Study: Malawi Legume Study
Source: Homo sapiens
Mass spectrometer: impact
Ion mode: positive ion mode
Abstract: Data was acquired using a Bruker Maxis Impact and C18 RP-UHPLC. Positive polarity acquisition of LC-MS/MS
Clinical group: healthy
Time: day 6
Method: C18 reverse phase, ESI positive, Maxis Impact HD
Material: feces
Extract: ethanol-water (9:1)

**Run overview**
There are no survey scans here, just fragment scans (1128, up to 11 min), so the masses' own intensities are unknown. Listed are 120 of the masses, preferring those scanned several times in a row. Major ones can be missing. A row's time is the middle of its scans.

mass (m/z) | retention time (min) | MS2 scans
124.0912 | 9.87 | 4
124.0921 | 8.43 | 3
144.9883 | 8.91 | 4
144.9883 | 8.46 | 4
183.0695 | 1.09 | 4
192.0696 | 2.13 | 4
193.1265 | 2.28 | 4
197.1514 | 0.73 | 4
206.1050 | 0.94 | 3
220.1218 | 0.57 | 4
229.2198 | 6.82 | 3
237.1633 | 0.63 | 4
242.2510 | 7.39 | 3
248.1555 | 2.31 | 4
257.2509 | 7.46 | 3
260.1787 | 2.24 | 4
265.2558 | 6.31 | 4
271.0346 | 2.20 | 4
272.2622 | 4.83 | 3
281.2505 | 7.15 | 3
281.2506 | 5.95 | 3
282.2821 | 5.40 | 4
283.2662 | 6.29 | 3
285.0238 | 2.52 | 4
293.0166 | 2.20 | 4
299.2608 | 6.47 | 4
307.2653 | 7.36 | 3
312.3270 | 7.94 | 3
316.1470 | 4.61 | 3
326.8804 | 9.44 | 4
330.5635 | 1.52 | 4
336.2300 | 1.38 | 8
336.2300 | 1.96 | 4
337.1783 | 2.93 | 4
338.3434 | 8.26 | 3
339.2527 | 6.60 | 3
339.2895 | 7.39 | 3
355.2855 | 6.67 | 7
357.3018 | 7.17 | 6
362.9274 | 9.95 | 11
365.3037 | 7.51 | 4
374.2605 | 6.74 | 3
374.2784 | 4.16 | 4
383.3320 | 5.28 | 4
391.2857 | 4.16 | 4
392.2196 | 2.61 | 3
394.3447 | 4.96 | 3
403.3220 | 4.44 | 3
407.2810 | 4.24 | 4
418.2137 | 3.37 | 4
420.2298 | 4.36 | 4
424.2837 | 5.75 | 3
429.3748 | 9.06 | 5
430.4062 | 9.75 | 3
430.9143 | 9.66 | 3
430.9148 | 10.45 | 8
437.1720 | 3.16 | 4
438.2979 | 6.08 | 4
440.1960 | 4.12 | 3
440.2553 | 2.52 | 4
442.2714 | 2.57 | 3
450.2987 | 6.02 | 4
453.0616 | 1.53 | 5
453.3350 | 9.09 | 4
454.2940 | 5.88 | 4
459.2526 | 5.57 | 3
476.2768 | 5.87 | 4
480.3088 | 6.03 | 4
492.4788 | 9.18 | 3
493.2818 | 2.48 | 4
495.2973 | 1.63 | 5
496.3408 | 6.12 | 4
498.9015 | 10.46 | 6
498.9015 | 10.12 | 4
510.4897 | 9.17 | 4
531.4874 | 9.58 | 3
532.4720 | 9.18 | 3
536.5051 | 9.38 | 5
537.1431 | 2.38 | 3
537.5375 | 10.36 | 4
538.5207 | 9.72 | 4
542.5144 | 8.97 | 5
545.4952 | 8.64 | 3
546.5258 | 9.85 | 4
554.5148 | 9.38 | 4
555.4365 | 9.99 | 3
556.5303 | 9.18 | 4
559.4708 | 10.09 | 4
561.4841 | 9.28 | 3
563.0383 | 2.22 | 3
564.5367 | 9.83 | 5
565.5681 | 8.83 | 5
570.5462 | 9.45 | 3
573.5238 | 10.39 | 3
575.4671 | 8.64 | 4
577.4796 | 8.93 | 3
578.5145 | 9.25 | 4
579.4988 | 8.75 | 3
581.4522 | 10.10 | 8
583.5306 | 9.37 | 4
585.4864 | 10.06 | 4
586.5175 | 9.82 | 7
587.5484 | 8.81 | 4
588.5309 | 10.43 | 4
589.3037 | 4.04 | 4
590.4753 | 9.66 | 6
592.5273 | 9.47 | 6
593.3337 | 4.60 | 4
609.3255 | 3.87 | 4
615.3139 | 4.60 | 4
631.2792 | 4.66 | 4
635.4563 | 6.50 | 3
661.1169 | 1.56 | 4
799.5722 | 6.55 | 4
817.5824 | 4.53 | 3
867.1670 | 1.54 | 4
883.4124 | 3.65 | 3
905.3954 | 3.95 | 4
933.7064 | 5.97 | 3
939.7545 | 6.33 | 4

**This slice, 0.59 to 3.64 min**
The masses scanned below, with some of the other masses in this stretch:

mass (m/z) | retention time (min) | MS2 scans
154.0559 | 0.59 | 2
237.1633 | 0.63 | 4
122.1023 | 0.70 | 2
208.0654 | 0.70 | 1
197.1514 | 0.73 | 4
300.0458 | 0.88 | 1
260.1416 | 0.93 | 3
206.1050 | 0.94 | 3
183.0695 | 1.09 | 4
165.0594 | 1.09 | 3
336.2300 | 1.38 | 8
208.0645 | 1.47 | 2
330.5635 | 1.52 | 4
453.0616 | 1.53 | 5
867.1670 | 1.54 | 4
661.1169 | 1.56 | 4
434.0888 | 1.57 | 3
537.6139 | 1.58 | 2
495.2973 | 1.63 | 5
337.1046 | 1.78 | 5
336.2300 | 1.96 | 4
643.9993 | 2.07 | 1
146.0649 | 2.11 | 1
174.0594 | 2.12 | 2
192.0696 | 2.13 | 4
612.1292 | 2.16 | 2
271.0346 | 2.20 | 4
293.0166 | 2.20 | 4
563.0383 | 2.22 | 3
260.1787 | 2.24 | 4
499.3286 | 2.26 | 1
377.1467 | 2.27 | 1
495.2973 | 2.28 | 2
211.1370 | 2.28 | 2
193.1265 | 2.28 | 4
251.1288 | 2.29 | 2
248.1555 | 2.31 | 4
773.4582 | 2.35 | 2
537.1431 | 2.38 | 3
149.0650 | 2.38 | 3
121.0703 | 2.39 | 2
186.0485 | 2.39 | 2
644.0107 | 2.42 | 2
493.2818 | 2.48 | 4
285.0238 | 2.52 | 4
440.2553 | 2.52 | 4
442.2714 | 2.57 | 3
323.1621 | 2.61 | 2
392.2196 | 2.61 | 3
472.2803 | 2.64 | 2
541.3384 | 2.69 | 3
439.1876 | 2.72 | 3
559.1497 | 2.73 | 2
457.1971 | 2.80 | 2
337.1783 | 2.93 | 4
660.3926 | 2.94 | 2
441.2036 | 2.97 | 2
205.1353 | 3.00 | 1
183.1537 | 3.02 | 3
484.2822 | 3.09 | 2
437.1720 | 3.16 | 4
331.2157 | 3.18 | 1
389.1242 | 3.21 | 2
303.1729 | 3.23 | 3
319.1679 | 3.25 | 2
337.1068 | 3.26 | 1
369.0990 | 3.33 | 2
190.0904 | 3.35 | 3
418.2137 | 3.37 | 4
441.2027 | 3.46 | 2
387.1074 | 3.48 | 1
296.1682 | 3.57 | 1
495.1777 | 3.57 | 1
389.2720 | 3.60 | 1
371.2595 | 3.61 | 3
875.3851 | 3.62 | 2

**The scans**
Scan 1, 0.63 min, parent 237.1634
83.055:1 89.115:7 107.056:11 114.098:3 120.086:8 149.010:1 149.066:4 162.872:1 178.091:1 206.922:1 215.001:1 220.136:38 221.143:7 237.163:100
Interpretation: Neutral losses: NH3 to 220.136. Formula candidates: C10H25N2O2S+ 0.22.

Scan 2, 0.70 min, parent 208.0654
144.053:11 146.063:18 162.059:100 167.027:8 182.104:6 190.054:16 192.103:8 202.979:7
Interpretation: Neutral losses: H2O to 190.054, CH2O2 to 162.059. Formula candidates: C7H14NO4S+ 0.62. Top candidate: [M+H]+ of C7H13NO4S. Assuming C7H14NO4S+: peaks explained: 190.054 C7H12NO3S+, 162.059 C6H12NO2S+, 146.063 C6H12NOS+.

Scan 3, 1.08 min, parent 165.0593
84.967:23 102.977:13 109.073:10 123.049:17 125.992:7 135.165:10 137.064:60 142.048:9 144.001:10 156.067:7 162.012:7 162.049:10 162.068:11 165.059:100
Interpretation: Neutral losses: CO to 137.064, C2H2O to 123.049.

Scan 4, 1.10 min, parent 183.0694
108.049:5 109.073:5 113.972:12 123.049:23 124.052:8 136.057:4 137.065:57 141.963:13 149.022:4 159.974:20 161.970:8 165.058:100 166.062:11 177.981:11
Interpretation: Neutral losses: H2O to 165.058, CH2O2 to 137.065, C2H4O2 to 123.049.

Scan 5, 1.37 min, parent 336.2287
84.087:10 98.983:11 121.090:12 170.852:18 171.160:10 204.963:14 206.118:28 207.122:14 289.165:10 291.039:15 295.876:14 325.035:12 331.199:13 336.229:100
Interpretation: The ion is C18H30N3O3+. A better scan would help confirm this.

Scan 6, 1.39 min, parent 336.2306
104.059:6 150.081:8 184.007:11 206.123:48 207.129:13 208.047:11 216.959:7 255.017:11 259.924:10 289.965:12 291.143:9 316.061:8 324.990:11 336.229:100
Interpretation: Best ion formula, uncertain: C18H30N3O3+. A better scan would help confirm this. Some main peaks are unassigned, so the spectrum may be mixed.

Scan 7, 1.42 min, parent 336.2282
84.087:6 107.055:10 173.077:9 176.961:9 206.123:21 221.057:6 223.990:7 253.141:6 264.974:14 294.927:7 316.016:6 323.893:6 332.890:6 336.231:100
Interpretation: The ion is C18H30N3O3+. A better scan would help confirm this.

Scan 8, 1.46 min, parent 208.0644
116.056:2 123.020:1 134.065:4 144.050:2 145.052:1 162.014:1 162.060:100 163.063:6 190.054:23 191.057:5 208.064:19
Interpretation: Best ion formula, uncertain: C7H14NO4S+. A better scan would help confirm this.

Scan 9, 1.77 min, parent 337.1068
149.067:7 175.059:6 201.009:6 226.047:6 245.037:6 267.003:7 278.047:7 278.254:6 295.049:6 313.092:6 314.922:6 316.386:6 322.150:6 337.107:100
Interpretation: Best ion formula, uncertain: C18H18NaO5+. This ion alone may not settle the call.

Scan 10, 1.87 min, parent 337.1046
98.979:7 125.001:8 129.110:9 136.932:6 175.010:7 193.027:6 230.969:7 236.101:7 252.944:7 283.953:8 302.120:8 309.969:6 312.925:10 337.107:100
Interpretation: Best ion formula, uncertain: C18H18NaO5+. This ion alone may not settle the call.

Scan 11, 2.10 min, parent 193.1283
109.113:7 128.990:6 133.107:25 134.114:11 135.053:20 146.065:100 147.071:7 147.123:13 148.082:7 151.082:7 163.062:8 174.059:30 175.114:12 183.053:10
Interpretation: Neutral losses: CH2O2 to 147.123, C2H4O2 to 133.107. Small ions: 147.123 C5H15N4O+.

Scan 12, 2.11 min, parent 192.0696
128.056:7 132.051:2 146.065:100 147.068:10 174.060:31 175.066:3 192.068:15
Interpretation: Best ion formula, uncertain: C7H14NO3S+. A better scan would help confirm this.

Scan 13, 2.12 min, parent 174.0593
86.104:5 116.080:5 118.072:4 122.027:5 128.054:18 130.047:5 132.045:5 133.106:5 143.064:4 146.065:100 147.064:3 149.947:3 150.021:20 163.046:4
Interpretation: Best ion formula, uncertain: C7H12NO2S+. A better scan would help confirm this.

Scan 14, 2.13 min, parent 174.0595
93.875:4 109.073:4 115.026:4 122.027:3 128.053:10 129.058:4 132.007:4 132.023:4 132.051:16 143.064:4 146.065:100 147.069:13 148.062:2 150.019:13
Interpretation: Best ion formula, uncertain: C7H12NO2S+. A better scan would help confirm this.

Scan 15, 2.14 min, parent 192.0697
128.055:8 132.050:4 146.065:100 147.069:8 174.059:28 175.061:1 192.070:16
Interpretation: Best ion formula, uncertain: C7H14NO3S+. A better scan would help confirm this.

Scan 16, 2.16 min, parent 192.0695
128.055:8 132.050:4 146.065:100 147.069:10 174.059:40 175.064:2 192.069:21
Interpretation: Best ion formula, uncertain: C7H14NO3S+. A better scan would help confirm this.

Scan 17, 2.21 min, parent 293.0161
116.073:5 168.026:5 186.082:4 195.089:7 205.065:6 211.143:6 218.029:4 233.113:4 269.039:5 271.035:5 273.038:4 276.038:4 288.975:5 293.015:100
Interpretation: Best ion formula, uncertain: C9H10N4NaO2S2+. A better scan would help confirm this.

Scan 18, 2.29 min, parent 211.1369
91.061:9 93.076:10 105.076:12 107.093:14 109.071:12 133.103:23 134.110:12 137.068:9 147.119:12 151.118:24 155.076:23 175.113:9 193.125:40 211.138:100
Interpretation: Neutral losses: H2O to 193.125.

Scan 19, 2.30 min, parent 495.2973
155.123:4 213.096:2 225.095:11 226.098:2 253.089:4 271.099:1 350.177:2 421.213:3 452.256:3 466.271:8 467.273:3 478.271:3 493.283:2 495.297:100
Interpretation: Likely formula C28H38N4O4 ([M+H]+, ion C28H39N4O4+).

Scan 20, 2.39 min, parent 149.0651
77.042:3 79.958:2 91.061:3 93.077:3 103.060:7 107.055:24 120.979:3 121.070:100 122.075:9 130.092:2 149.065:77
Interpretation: Neutral losses: CO to 121.070, C2H2O to 107.055.

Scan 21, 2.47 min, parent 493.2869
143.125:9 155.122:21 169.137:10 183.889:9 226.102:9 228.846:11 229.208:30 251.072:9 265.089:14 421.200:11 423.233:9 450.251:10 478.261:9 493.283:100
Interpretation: No annotation.

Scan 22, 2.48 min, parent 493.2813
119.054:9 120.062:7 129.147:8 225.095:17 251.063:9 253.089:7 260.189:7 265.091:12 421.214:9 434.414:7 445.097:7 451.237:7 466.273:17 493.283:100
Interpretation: The ion is C28H37N4O4+. A better scan would help confirm this.

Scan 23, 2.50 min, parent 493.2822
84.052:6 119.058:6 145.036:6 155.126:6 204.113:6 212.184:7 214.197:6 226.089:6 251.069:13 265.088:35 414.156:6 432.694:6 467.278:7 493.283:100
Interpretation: The ion is C28H37N4O4+. A better scan would help confirm this.

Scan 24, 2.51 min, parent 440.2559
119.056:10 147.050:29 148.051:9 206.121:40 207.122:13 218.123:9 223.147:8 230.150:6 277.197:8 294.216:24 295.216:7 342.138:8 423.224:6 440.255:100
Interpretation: Likely formula C25H33N3O4 ([M+H]+, ion C25H34N3O4+).

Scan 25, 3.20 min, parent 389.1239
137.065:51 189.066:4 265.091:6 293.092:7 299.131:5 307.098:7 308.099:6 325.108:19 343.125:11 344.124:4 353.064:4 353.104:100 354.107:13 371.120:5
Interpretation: Best ion formula, uncertain: C20H21O8+. A better scan would help confirm this. (p = 0.77).
Possible structures for C20H20O8 [M+H]+ (probability):
  Naphthgeranine D, CC1(C)OC2=C(C(=O)c3cc(O)cc(O)c3C2=O)C2C=C(CO)C(O)C(O)C21: 0.10
  not listed: 0.90
Peak formulas, by exact mass:
  307.098 C19H15O4+
  325.108 C19H17O5+ (CH2O2 + H2O lost)
  353.104 C20H17O6+ (2 H2O lost)

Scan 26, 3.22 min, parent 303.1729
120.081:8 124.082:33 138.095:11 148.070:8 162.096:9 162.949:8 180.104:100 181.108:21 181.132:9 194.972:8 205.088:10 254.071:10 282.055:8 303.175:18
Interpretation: The ion is C17H23N2O3+. A better scan would help confirm this. Some main peaks are unassigned, so the spectrum may be mixed.

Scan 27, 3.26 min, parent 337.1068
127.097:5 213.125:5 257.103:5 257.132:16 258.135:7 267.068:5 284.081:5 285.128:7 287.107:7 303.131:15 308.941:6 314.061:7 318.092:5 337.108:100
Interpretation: Best ion formula, uncertain: C18H18NaO5+. This ion alone may not settle the call.

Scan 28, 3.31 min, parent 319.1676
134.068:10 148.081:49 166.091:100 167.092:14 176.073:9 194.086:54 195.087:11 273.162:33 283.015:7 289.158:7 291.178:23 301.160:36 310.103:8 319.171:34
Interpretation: Best ion formula, uncertain: C17H23N2O4+. A better scan would help confirm this. Some main peaks are unassigned, so the spectrum may be mixed.

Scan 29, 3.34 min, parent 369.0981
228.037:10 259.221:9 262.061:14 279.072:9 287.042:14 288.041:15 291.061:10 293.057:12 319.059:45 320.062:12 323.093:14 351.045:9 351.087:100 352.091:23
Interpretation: The ion is C20H17O7+. (p = 0.93).
Peak formulas, by exact mass:
  319.059 C19H11O5+
  323.093 C19H15O5+ (CH2O2 lost)
  351.087 C20H15O6+ (H2O lost)

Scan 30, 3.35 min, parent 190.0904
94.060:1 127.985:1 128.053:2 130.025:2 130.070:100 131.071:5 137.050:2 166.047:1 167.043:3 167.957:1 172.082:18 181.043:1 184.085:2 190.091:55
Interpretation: Best ion formula, uncertain: C8H16NO2S+. A better scan would help confirm this. Some main peaks are unassigned, so the spectrum may be mixed.

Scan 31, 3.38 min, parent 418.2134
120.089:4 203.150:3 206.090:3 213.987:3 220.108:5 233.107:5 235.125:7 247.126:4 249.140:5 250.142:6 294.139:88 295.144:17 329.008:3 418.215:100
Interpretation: Best ion formula, uncertain: C25H28N3O3+. A better scan would help confirm this. (p = 0.81).
Possible structures (probability):
  Milveterol, O=CNc1cc(C(O)CNCCc2ccc(NCC(O)c3ccccc3)cc2)ccc1O as [M+H-H2O]+: 0.09
  CCc1cc(C(=O)OOCc2ccccc2)c(C)nc1-c1ccc2c(ccn2C)c1 as [M+NH4]+: 0.03
  not listed: 0.88
Peak formulas, by exact mass:
  220.108 C11H14N3O2+
  233.107 C16H13N2+
  235.125 C16H15N2+
  249.140 C17H17N2+
  418.215 C25H28N3O3+ precursor

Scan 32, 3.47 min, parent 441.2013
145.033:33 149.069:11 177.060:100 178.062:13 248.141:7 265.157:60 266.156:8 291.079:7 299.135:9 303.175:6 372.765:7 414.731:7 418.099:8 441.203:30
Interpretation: The ion is C24H29N2O6+. Some main peaks are unassigned, so the spectrum may be mixed.

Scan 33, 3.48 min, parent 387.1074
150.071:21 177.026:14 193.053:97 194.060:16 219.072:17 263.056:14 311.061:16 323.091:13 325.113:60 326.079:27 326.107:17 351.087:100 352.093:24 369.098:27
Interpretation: Likely formula C20H18O8 ([M+H]+, ion C20H19O8+). Some main peaks are unassigned, so the spectrum may be mixed.

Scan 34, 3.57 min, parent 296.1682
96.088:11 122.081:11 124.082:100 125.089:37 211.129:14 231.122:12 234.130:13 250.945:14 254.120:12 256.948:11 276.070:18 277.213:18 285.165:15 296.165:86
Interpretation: Neutral losses: C3H6 to 254.120. Small ions: 122.081 C4H12NO3+.

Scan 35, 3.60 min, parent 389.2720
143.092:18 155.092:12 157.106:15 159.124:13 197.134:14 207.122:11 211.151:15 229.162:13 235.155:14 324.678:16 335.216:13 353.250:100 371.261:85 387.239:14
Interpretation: The ion is C24H37O4+. (p = 0.96). Class: Steroids and steroid derivatives. A better scan would help confirm this.
Possible structures (probability):
  3,12-Diketocholanic acid, CC(CCC(=O)O)C1CCC2C3CCC4CC(=O)CCC4(C)C3CC(=O)C12C as [M+H]+: 0.22
  7-Ketodeoxycholic acid, CC(CCC(=O)O)C1CCC2C3C(=O)CC4CC(O)CCC4(C)C3CC(O)C12C as [M+H-H2O]+: 0.03
  CC(CCC(=O)O)C1CCC2C3C(O)C(O)C4CC(O)CCC4(C)C3CC(O)C12C as [M+H-2H2O]+: 0.03
  not listed: 0.72
Peak formulas, by exact mass:
  197.134 C15H17+
  353.250 C24H33O2+ (2 H2O lost)
  371.261 C24H35O3+ (H2O lost)

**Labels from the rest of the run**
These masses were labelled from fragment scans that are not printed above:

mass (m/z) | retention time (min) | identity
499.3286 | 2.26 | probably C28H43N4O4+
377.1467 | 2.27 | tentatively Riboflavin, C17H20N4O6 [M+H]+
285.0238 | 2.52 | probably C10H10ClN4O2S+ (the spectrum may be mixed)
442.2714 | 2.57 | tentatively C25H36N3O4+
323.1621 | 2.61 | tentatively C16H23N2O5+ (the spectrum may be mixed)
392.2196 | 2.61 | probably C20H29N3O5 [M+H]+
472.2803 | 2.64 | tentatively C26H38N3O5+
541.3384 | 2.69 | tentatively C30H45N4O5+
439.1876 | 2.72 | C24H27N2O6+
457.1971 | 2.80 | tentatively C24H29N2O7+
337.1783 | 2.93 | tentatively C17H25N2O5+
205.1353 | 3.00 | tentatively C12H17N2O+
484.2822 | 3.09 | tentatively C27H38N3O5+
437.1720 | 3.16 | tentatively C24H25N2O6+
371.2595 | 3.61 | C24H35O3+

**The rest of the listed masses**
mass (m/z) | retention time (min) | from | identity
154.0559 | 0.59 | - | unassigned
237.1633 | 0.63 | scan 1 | unassigned
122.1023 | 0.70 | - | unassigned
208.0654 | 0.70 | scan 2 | unassigned
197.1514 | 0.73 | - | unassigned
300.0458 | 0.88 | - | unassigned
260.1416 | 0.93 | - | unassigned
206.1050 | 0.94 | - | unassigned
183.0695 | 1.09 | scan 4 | unassigned
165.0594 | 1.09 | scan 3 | unassigned
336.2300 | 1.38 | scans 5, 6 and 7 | probably C18H30N3O3+
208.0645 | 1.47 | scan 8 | tentatively C7H14NO4S+
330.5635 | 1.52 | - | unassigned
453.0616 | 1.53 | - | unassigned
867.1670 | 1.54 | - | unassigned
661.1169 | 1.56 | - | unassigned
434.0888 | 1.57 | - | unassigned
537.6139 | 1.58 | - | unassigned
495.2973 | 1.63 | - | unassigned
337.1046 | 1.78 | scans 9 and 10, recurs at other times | tentatively C18H18NaO5+ (perhaps background, or a peak's tail)
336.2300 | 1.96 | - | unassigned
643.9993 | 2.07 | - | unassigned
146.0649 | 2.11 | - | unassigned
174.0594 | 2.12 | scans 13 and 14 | tentatively C7H12NO2S+
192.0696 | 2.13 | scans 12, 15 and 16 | tentatively C7H14NO3S+
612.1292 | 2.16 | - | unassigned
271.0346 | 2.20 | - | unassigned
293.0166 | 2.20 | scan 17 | tentatively C9H10N4NaO2S2+
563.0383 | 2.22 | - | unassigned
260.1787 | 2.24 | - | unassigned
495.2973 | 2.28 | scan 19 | probably C28H38N4O4 [M+H]+
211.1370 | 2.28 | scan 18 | unassigned
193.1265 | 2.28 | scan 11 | unassigned
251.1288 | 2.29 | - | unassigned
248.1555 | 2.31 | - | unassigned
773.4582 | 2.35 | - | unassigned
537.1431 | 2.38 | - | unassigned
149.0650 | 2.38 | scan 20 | unassigned
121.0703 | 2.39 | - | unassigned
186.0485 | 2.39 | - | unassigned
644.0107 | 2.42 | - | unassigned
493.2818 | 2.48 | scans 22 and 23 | probably C28H37N4O4+
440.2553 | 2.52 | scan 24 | probably C25H33N3O4 [M+H]+
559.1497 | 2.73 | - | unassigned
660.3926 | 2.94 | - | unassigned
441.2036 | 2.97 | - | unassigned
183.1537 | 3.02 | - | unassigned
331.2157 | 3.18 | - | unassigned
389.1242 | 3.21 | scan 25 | tentatively C20H21O8+
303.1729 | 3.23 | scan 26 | probably C17H23N2O3+ (the spectrum may be mixed)
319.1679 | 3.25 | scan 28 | tentatively C17H23N2O4+ (the spectrum may be mixed)
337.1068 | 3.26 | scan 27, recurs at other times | tentatively C18H18NaO5+ (perhaps background, or a peak's tail)
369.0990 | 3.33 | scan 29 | C20H17O7+
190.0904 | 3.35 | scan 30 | tentatively C8H16NO2S+ (the spectrum may be mixed)
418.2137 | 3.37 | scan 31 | tentatively C25H28N3O3+
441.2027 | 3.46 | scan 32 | probably C24H29N2O6+ (the spectrum may be mixed)
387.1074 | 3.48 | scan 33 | probably C20H18O8 [M+H]+ (the spectrum may be mixed)
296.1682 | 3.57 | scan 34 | unassigned
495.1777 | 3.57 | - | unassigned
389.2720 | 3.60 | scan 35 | probably C24H37O4+
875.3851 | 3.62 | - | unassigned